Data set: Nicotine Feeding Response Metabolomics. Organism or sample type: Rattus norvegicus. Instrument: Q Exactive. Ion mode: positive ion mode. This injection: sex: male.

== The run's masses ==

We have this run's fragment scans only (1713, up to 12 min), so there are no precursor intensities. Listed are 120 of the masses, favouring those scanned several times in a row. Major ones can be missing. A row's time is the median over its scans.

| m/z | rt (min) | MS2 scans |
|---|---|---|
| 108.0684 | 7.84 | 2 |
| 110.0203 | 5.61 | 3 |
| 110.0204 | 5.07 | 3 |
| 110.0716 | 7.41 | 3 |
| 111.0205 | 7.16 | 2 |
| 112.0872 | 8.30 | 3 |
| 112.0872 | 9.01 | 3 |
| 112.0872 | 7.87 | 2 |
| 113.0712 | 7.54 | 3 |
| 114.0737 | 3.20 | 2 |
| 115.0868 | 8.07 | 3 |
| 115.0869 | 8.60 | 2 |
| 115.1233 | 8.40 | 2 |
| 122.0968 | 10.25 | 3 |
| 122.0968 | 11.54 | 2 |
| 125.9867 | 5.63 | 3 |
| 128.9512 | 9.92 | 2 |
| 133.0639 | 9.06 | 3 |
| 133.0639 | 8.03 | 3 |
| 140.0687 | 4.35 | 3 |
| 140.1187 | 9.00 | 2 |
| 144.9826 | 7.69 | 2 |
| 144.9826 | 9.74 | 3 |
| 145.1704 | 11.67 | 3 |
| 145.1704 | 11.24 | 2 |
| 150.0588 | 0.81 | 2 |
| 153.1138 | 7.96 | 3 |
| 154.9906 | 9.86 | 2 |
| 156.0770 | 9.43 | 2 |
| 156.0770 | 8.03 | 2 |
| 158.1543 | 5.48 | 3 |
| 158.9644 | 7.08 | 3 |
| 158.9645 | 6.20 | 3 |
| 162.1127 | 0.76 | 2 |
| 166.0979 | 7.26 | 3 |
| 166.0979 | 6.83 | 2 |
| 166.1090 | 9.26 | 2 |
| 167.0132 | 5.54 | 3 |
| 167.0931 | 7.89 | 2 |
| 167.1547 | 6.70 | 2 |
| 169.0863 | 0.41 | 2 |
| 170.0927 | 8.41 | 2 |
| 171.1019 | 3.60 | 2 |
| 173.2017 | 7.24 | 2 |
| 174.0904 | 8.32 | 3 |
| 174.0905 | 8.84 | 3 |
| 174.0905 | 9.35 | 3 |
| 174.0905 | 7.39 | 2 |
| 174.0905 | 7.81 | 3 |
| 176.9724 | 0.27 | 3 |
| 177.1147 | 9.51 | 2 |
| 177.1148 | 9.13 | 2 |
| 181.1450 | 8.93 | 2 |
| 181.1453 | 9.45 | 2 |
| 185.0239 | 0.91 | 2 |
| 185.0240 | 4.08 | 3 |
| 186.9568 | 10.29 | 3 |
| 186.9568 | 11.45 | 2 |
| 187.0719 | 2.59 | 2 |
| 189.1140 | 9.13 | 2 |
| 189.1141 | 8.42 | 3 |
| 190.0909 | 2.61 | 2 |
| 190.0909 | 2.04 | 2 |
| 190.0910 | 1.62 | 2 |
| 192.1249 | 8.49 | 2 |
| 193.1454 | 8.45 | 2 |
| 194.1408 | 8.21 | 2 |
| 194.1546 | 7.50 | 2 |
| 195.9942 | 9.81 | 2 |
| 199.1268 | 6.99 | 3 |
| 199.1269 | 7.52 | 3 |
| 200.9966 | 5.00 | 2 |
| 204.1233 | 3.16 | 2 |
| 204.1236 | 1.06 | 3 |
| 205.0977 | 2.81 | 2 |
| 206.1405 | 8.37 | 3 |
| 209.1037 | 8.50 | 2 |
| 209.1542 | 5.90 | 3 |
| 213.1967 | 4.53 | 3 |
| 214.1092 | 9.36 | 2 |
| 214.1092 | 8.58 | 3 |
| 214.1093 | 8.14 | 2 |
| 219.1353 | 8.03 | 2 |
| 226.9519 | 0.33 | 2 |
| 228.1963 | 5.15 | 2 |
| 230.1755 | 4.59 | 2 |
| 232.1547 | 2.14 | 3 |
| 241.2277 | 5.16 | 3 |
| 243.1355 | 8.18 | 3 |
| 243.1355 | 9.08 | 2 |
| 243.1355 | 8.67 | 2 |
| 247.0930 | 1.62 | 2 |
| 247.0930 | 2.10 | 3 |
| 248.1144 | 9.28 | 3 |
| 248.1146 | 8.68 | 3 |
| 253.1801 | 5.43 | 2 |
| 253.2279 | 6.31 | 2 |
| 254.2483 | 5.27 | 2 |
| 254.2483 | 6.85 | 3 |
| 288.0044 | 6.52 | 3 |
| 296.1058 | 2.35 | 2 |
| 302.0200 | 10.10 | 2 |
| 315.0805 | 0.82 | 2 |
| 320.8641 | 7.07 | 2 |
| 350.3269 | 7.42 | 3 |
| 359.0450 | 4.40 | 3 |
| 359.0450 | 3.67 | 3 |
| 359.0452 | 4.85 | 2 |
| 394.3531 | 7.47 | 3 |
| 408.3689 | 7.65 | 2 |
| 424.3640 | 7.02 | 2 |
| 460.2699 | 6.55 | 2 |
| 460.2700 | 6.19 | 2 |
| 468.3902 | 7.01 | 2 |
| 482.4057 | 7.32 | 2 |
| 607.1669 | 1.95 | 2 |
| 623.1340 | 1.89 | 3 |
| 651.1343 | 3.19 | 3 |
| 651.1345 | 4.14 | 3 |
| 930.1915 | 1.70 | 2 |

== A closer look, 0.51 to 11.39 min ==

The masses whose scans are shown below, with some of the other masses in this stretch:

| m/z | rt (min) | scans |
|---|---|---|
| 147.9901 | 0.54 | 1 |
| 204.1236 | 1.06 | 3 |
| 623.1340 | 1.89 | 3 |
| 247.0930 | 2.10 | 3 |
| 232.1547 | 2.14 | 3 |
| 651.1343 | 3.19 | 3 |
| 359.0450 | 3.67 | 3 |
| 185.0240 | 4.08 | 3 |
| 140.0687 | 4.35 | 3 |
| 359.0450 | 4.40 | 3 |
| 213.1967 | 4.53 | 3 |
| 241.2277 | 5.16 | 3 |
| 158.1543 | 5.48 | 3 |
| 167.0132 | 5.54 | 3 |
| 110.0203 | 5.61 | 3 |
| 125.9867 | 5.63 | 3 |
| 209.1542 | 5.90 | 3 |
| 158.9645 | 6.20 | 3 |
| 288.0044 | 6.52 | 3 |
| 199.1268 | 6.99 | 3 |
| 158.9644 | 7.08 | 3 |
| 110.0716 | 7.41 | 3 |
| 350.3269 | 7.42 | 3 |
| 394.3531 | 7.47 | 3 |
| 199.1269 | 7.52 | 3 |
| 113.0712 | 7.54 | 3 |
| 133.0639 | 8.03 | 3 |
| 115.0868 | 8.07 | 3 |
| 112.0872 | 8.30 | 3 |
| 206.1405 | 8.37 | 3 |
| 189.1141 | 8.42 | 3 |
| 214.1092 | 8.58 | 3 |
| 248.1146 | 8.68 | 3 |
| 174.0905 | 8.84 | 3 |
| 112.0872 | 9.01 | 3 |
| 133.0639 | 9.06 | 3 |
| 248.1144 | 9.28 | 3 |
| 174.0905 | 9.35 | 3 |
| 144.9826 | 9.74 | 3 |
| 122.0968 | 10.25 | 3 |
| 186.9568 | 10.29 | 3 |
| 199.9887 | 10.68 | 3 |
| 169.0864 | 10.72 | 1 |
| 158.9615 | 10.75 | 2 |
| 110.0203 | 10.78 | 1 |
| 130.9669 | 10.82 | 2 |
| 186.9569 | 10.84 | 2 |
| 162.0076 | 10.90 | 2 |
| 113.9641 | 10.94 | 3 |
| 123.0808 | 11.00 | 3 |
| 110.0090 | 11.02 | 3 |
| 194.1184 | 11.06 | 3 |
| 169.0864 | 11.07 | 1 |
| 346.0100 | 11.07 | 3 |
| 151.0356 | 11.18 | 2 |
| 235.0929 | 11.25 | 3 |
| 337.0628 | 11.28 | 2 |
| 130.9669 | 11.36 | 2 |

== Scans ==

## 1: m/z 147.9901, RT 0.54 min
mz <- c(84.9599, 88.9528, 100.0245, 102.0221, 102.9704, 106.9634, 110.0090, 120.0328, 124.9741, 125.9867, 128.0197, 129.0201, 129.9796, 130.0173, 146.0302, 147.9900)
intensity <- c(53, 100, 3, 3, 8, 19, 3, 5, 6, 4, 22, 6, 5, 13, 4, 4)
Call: Likely inorganic or metal-containing ion. This scan alone may not settle the call. Confidence 0.78.

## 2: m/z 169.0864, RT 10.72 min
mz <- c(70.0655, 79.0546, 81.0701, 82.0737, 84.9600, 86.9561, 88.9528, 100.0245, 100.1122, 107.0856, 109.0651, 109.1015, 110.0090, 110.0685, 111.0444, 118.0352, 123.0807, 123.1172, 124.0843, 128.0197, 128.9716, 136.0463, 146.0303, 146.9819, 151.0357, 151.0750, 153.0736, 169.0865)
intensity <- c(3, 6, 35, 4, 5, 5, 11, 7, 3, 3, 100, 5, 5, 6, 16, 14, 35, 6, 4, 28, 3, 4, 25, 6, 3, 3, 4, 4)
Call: C9H13O3+; most likely C9H12O3 as [M+H]+. No structure assigned. Confidence 0.88.
Possible structures for C9H12O3 [M+H]+ (probability):
  3,5-dimethyl-5-(2-oxopropyl)furan-2-one, CC(=O)CC1(C)C=C(C)C(=O)O1: 0.15
  3-methyl-2-(3-oxobutyl)-2H-furan-5-one, CC(=O)CCC1OC(=O)C=C1C: 0.08
  CC(=O)CCC1=C(C)COC1=O (in silico): 0.07
  CC(=O)CC1OC(=O)C(C)=C1C (in silico): 0.03
  other: 0.67
Peak formulas, by exact mass:
  79.0546: C6H7+ (loss of C3H6O3)
  81.0701: C6H9+ (loss of C3H4O3)
  109.0651: C7H9O+ (loss of C2H4O2)
  111.0444: C6H7O2+ (loss of C3H6O)
  123.0807: C8H11O+ (loss of CH2O2)
  169.0865: C9H13O3+ precursor

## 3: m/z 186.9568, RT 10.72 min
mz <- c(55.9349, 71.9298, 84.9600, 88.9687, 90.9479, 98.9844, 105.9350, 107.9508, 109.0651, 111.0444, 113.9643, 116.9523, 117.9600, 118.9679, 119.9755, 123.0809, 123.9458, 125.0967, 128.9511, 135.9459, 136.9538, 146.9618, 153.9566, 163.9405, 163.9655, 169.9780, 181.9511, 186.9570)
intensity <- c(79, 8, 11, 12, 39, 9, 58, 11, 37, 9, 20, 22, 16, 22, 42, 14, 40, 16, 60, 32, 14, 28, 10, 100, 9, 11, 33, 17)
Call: Likely inorganic or metal-containing ion. Confidence 0.80.

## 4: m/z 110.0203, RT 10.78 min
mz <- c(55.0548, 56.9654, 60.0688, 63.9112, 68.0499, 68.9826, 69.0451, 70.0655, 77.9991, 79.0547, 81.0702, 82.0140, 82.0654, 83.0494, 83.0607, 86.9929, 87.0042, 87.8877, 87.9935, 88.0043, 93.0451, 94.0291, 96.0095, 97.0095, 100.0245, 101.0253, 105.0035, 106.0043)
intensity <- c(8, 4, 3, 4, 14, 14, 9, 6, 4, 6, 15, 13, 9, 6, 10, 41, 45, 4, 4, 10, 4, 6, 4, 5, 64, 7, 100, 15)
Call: Likely inorganic or metal-containing ion. Confidence 0.65.

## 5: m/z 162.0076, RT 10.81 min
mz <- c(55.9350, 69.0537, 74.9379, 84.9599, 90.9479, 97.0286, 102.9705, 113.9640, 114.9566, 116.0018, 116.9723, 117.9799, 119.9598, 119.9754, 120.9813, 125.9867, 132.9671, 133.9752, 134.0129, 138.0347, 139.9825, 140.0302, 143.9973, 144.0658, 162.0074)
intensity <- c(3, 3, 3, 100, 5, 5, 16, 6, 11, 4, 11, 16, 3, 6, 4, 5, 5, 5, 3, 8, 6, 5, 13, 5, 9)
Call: Likely inorganic or metal-containing ion. Confidence 0.80.

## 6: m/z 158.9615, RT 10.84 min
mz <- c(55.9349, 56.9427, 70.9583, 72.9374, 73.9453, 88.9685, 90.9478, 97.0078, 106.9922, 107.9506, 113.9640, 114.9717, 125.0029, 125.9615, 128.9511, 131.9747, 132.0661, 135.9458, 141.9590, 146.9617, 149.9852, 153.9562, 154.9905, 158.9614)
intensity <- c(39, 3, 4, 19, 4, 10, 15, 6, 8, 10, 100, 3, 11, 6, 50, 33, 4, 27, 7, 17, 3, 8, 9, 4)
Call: Likely salt cluster ion. Confidence 0.80.

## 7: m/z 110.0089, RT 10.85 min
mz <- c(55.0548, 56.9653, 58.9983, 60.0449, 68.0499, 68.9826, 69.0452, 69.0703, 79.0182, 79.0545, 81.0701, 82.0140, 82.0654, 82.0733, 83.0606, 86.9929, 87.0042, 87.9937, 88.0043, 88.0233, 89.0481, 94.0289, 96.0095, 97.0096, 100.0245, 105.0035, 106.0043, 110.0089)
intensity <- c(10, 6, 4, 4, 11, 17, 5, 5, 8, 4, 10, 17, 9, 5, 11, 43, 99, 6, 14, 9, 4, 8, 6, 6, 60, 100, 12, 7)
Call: Likely magnesium adduct ion: MgC3H4NO2+. Confidence 0.96.

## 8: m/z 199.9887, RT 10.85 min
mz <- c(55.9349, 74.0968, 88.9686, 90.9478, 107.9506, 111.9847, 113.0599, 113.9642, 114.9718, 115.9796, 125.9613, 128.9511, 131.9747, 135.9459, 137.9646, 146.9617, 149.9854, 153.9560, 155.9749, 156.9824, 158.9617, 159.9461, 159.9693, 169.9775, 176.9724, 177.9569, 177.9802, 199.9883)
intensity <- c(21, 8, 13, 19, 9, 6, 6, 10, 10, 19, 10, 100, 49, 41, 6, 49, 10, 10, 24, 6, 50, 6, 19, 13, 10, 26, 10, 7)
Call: Likely inorganic or metal-containing ion. Confidence 0.80.

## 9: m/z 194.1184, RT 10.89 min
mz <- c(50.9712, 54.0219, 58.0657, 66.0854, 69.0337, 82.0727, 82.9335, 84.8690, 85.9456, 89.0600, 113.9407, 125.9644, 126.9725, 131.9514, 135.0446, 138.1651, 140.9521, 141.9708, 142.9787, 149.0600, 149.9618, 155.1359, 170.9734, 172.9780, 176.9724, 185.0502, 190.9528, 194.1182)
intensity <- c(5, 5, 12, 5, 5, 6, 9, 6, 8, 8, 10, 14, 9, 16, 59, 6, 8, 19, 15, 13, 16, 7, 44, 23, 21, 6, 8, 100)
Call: Best ion formula, uncertain: C11H16NO2+. This scan alone may not settle the call.

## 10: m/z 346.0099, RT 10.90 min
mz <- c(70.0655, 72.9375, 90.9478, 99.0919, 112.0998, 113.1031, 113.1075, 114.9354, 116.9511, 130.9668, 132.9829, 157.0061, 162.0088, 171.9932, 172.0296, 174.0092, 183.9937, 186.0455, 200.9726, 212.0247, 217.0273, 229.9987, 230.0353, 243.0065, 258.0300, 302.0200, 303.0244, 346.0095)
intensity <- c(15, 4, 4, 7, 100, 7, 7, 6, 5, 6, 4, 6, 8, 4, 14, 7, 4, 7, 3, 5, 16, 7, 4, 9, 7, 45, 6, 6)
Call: Neutral losses: CO2 to 302.0200. Small ions: 113.1075 C6H13N2+, 99.0919 C5H11N2+, 70.0655 C4H8N+. No formula scored well. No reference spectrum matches.

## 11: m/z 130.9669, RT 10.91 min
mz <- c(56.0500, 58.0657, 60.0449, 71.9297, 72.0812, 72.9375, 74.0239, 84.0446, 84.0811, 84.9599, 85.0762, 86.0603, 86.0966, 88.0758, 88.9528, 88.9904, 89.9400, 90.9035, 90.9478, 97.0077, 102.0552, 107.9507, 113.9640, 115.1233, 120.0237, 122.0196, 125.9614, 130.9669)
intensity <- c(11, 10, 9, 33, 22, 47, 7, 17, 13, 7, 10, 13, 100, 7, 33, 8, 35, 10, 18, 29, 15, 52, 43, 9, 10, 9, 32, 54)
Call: Likely iron adduct ion: FeC2H5NO2+. Confidence 0.97.

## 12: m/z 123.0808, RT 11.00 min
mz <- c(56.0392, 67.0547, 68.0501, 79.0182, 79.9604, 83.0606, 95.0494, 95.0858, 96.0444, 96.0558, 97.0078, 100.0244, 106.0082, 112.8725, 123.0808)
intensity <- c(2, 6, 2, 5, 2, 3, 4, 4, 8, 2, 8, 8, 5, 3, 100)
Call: C8H11O+; most likely C8H10O as [M+H]+. No structure assigned.

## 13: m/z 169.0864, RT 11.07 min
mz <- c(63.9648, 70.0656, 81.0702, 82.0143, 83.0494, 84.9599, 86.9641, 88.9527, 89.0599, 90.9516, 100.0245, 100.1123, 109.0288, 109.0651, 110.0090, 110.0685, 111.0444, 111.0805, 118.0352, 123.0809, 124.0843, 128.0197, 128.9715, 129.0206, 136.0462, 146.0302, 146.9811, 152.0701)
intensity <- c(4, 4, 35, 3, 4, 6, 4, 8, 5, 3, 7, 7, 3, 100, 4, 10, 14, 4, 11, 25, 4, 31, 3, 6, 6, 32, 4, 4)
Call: C9H13O3+; most likely C9H12O3 as [M+H]+. No structure assigned. Confidence 0.89.
Possible structures for C9H12O3 [M+H]+ (probability):
  3,5-dimethyl-5-(2-oxopropyl)furan-2-one, CC(=O)CC1(C)C=C(C)C(=O)O1: 0.16
  3-methyl-2-(3-oxobutyl)-2H-furan-5-one, CC(=O)CCC1OC(=O)C=C1C: 0.08
  CC(=O)CCC1=C(C)COC1=O (in silico): 0.07
  CC(=O)CC1OC(=O)C(C)=C1C (in silico): 0.03
  other: 0.66
Peak formulas, by exact mass:
  81.0702: C6H9+ (loss of C3H4O3)
  89.0599: C4H9O2+ (loss of C5H4O)
  109.0651: C7H9O+ (loss of C2H4O2)
  111.0444: C6H7O2+ (loss of C3H6O)
  111.0805: C7H11O+ (loss of C2H2O2)
  123.0809: C8H11O+ (loss of CH2O2)

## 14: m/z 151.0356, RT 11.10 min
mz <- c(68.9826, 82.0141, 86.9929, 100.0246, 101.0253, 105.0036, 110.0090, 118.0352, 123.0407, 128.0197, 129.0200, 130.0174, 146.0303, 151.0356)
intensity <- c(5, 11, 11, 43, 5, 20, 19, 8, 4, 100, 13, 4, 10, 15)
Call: Likely magnesium adduct ion: MgC5H7N2O2+. Confidence 0.79.

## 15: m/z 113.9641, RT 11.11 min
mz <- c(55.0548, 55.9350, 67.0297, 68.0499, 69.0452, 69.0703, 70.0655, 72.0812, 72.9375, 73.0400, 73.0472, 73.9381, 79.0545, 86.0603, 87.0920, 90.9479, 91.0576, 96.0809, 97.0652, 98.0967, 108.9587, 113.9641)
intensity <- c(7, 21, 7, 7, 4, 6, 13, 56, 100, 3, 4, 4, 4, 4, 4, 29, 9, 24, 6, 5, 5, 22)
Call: Likely iron adduct ion: FeC2H4NO+. This scan alone may not settle the call. Confidence 0.95.

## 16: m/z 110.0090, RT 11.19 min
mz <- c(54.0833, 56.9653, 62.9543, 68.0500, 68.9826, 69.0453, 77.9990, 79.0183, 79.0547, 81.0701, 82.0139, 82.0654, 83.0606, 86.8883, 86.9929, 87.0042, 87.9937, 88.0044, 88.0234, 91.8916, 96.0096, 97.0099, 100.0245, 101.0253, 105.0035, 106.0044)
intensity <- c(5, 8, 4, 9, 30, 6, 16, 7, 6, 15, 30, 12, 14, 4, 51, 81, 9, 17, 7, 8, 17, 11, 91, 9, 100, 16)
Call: Likely magnesium adduct ion: MgC3H4NO2+. Confidence 0.96.

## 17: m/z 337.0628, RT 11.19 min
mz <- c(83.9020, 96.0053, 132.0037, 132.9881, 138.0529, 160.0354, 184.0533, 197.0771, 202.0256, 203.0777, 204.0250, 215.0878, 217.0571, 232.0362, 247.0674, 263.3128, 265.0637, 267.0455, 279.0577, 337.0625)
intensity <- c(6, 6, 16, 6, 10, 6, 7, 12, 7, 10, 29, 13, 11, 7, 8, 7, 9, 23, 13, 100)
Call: Candidate ion formulas, none certain: C9H13N4O10+ 0.17. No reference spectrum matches.

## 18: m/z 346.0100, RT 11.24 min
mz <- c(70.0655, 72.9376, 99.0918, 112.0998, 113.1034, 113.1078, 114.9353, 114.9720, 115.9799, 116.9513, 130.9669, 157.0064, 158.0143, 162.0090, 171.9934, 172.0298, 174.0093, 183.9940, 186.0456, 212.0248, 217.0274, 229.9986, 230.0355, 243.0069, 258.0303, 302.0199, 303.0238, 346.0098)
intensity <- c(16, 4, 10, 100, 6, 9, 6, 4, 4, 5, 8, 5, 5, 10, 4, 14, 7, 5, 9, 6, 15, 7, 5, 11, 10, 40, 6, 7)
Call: Neutral losses: CO2 to 302.0199. Small ions: 113.1078 C6H13N2+, 99.0918 C5H11N2+, 70.0655 C4H8N+. Commonly read as 70.0655 (proline immonium), though other structures fit. No formula scored well. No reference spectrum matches.

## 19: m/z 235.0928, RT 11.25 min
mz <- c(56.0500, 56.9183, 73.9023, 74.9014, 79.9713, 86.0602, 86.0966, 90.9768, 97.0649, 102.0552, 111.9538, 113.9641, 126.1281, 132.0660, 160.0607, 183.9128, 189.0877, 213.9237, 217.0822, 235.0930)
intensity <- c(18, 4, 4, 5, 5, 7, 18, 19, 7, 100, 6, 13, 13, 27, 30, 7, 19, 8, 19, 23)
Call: Likely Ethylenediaminetriacetic acid, O=C(O)CNCCN(CC(=O)O)CC(=O)O (C8H14N2O6, [M+H]+). Confidence 0.74. Likely class: Carboxylic acids and derivatives.
Possible structures for C8H14N2O6 [M+H]+ (probability):
  Ethylenediaminetriacetic acid, O=C(O)CNCCN(CC(=O)O)CC(=O)O: 0.74
  other: 0.26
Peak formulas, by exact mass:
  56.0500: C3H6N+
  86.0602: C4H8NO+
  86.0966: C5H12N+
  97.0649: C6H9O+
  102.0552: C4H8NO2+ (piece *CCNCC(=O)O)
  132.0660: C5H10NO3+
  160.0607: C6H10NO4+ (piece *CCN(CC(=O)O)CC(=O)O)
  189.0877: C7H13N2O4+ (loss of CH2O2)
  217.0822: C8H13N2O5+ (loss of H2O)
  235.0930: C8H15N2O6+ precursor

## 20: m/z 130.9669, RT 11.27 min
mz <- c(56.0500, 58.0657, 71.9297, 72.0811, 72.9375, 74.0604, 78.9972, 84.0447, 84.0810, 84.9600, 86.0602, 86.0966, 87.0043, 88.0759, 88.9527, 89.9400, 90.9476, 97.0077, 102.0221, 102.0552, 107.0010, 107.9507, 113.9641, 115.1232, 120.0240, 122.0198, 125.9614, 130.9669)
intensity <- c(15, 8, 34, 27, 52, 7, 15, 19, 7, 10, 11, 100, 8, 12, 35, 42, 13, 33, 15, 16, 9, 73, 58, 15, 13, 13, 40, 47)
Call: Likely iron adduct ion: FeC2H5NO2+. Confidence 0.97.

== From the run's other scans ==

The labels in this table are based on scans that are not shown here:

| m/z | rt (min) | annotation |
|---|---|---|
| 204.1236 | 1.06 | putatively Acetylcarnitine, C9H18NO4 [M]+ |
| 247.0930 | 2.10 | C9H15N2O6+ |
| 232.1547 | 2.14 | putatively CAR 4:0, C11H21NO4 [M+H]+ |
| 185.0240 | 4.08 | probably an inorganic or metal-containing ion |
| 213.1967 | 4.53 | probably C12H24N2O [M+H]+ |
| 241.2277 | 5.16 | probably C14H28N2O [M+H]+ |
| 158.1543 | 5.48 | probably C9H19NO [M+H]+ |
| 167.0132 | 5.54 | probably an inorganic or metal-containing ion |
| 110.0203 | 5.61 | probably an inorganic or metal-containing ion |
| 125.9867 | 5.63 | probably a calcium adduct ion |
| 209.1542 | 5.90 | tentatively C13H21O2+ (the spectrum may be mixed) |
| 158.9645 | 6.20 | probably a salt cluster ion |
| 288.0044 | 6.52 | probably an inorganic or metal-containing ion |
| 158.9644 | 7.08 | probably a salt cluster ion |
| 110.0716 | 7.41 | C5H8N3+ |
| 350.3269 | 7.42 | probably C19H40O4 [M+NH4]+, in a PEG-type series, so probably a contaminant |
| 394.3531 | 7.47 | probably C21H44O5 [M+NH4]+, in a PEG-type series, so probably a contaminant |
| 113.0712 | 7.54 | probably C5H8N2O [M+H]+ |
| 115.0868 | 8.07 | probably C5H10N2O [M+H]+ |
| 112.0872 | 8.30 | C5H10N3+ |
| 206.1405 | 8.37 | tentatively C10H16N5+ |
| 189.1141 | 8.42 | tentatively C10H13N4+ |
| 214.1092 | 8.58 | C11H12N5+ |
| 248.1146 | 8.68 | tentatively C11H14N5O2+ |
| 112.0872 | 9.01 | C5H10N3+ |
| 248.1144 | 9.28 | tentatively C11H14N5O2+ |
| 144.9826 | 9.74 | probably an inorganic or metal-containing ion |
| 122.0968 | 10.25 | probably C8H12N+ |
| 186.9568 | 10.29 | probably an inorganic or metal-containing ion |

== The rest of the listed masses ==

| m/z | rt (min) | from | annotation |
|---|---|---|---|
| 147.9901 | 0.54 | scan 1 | probably an inorganic or metal-containing ion |
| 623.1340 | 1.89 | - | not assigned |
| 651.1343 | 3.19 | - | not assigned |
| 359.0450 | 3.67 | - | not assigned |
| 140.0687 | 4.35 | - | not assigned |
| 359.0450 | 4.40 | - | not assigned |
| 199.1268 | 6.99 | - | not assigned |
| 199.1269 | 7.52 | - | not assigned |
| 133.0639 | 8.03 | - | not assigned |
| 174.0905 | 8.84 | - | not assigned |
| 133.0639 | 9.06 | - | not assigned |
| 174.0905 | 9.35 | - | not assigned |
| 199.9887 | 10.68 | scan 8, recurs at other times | probably an inorganic or metal-containing ion (perhaps background, or a peak's tail) |
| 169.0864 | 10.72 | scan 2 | probably C9H12O3 [M+H]+ |
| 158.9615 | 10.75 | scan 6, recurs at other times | probably a salt cluster ion (perhaps background, or a peak's tail) |
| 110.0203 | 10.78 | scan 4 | probably an inorganic or metal-containing ion |
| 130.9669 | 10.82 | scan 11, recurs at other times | probably an iron adduct ion (perhaps background, or a peak's tail) |
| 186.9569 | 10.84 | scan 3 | probably an inorganic or metal-containing ion |
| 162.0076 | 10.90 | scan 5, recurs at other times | probably an inorganic or metal-containing ion (perhaps background, or a peak's tail) |
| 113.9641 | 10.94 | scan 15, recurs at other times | probably an iron adduct ion (perhaps background, or a peak's tail) |
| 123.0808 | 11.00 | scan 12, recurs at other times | probably C8H10O [M+H]+ (perhaps background, or a peak's tail) |
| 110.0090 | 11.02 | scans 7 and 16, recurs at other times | probably a magnesium adduct ion (perhaps background, or a peak's tail) |
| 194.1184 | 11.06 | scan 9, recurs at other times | tentatively C11H16NO2+ (perhaps background, or a peak's tail) |
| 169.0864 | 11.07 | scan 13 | probably C9H12O3 [M+H]+ |
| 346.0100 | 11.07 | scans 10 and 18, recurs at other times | not assigned (perhaps background, or a peak's tail) |
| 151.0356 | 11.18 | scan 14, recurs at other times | probably a magnesium adduct ion (perhaps background, or a peak's tail) |
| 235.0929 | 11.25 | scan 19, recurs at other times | likely Ethylenediaminetriacetic acid, C8H14N2O6 [M+H]+ (perhaps background, or a peak's tail) |
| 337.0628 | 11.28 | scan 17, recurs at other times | not assigned (perhaps background, or a peak's tail) |
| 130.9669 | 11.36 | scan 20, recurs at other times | probably an iron adduct ion (perhaps background, or a peak's tail) |